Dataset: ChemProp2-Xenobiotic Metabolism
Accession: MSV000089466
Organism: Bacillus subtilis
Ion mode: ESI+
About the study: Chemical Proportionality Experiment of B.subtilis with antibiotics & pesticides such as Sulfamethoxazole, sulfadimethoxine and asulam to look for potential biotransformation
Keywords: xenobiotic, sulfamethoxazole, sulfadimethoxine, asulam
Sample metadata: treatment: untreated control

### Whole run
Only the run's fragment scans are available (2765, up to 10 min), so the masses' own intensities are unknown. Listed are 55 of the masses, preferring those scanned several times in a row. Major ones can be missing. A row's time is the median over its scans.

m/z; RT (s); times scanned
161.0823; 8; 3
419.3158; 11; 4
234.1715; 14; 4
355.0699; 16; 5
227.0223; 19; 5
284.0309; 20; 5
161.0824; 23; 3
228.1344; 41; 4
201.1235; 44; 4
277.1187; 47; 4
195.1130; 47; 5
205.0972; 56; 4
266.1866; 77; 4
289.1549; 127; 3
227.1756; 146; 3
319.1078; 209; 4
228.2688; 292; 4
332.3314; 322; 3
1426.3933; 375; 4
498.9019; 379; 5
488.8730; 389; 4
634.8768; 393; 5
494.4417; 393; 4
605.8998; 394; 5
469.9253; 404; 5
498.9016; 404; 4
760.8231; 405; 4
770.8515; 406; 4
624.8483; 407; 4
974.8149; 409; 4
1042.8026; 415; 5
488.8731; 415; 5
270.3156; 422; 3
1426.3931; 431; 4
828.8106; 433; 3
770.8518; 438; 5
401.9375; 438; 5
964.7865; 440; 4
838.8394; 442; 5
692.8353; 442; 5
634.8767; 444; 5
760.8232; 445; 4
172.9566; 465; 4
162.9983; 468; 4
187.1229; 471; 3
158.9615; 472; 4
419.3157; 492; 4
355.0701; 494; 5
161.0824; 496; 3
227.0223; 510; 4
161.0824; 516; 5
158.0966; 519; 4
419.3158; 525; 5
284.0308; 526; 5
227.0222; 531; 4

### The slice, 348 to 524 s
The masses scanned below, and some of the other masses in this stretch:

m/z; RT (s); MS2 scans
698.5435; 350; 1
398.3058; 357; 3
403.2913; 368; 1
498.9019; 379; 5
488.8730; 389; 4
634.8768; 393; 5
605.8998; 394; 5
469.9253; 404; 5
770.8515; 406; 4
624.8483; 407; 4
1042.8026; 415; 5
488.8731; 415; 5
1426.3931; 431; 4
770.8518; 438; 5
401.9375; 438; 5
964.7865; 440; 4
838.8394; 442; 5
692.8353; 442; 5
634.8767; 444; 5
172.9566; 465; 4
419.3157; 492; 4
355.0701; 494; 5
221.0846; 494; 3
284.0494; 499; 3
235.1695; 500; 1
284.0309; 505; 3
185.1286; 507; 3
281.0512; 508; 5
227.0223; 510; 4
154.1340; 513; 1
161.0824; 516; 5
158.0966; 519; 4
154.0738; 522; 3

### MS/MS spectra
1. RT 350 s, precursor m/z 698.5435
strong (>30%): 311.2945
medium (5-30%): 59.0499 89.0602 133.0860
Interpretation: C36H76NO11+; most likely C36H72O11 as [M+NH4]+. No structure assigned. (p = 0.95). Class: Fatty Acyls.
Chance of each structure for C36H72O11 [M+NH4]+:
  CCCCCCCCCCCCCCCCCC(=O)OCCOCCOCCOCCOCCOCCOCCOCCOCCO: 0.49
  other: 0.51
Assigned peaks:
  59.0499 C3H7O+
  89.0602 C4H9O2+
  133.0860 C6H13O3+
  311.2945 C20H39O2+

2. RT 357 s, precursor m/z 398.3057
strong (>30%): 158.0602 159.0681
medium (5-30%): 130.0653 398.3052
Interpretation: Best ion formula, uncertain: C26H40NO2+. (p = 0.60).
Chance of each structure for C26H39NO2 [M+H]+:
  CCCCCCCCCCCCCCCC(=O)OCc1ccc2cccnc2c1 (in silico): 0.05
  quinolin-4-ylmethyl hexadecanoate, CCCCCCCCCCCCCCCC(=O)OCc1ccnc2ccccc12: 0.05
  other: 0.90
Assigned peaks:
  130.0653 C9H8N+
  158.0602 C10H8NO+
  159.0681 C10H9NO+•
  398.3052 C26H40NO2+ precursor

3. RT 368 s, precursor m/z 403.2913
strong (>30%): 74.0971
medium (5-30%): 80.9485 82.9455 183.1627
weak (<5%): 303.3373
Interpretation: Candidate ion formulas, none certain: C19H39N4O5+ 0.09. By mass alone: 74.0971 C4H12N+.

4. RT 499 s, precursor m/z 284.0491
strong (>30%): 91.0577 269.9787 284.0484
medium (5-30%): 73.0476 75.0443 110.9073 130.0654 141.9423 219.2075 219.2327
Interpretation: By mass alone: 130.0654 C9H8N+, 75.0443 C3H7O2+. Possible markers: 130.0654 (indole methylene).

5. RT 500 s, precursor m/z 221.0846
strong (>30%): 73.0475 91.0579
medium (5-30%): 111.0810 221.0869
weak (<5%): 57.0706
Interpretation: Reads as metal adduct ion. This scan alone may not settle the call. (p = 0.95)

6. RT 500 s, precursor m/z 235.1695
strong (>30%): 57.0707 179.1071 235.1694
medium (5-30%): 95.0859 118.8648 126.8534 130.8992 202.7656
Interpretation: Tentatively 3,5-Ditert-butyl-4-hydroxybenzaldehyde, CC(C)(C)c1cc(C=O)cc(C(C)(C)C)c1O (C15H22O2, [M+H]+). (p = 0.57).
Chance of each structure for C15H22O2 [M+H]+:
  3,5-Ditert-butyl-4-hydroxybenzaldehyde, CC(C)(C)c1cc(C=O)cc(C(C)(C)C)c1O: 0.57
  3,5-Di-tert-butylsalicylaldehyde, CC(C)(C)c1cc(C=O)c(O)c(C(C)(C)C)c1: 0.06
  other: 0.37
Assigned peaks:
  57.0707 C4H9+
  95.0859 C7H11+
  179.1071 C11H15O2+ (loss of C4H8)
  235.1694 C15H23O2+ precursor

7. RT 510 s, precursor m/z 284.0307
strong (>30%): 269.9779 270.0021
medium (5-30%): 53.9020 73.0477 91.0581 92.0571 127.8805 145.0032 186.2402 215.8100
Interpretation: Reads as inorganic or metal-containing ion. This scan alone may not settle the call. (p = 0.69)

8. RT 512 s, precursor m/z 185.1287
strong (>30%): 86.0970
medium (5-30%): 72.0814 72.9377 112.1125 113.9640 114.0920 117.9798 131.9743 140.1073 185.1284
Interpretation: C9H17N2O2+; most likely C9H16N2O2 as [M+H]+. No structure assigned. (p = 0.72). Class: Carboxylic acids and derivatives.
Chance of each structure for C9H16N2O2 [M+H]+:
  3-[(2S)-Butan-2-yl]-6-methylpiperazine-2,5-dione, CCC(C)C1NC(=O)C(C)NC1=O: 0.07
  3-methyl-6-(2-methylpropyl)piperazine-2,5-dione, CC(C)CC1NC(=O)C(C)NC1=O: 0.06
  other: 0.87
Assigned peaks:
  72.0814 C4H10N+
  86.0970 C5H12N+ (loss of C4H5NO2)
  112.1125 C7H14N+ (loss of C2H3NO2)
  114.0920 C6H12NO+ (loss of C3H5NO)
  140.1073 C8H14NO+ (loss of CH3NO)
  185.1284 C9H17N2O2+ precursor

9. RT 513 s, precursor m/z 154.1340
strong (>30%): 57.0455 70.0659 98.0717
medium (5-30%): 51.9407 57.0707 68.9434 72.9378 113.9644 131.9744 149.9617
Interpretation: C8H16N3+; most likely C8H15N3 as [M+H]+. No structure assigned. (p = 0.89).
Assigned peaks:
  57.0455 C2H5N2+ (loss of C6H11N)
  57.0707 C4H9+ (loss of C4H7N3)
  70.0659 C4H8N+ (loss of C4H8N2)
  98.0717 C4H8N3+ (loss of C4H8)

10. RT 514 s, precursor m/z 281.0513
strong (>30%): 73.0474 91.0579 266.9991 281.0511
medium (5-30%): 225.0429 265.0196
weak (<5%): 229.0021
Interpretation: Reads as siloxane background ion. (p = 0.95)

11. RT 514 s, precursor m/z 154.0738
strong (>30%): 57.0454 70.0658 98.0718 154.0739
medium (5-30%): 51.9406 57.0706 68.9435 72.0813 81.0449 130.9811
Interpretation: By mass alone: 98.0718 C4H8N3+, 81.0449 C4H5N2+, 72.0813 C4H10N+.

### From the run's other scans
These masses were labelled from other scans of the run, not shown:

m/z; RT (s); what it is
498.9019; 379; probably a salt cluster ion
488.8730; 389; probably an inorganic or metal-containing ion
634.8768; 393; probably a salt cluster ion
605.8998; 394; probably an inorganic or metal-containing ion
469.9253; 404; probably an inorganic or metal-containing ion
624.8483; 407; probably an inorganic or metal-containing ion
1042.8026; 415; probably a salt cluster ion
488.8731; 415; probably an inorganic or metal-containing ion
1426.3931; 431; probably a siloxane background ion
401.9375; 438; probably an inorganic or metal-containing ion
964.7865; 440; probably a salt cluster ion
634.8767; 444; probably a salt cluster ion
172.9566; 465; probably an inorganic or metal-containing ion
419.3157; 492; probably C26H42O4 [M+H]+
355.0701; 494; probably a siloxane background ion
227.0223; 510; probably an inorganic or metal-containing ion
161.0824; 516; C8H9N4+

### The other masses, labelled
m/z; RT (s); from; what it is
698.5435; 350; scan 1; probably C36H72O11 [M+NH4]+
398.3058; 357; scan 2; tentatively C26H40NO2+
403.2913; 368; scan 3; unknown
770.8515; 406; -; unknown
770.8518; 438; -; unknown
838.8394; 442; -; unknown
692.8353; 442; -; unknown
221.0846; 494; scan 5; probably a metal adduct ion
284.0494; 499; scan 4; unknown
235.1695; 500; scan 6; tentatively 3,5-Ditert-butyl-4-hydroxybenzaldehyde, C15H22O2 [M+H]+, usually a lab contaminant
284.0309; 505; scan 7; probably an inorganic or metal-containing ion
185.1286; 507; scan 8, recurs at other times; probably C9H16N2O2 [M+H]+ (perhaps background, or a peak's tail)
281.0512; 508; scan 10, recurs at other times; probably a siloxane background ion (perhaps background, or a peak's tail)
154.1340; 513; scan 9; probably C8H15N3 [M+H]+
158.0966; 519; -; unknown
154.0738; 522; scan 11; unknown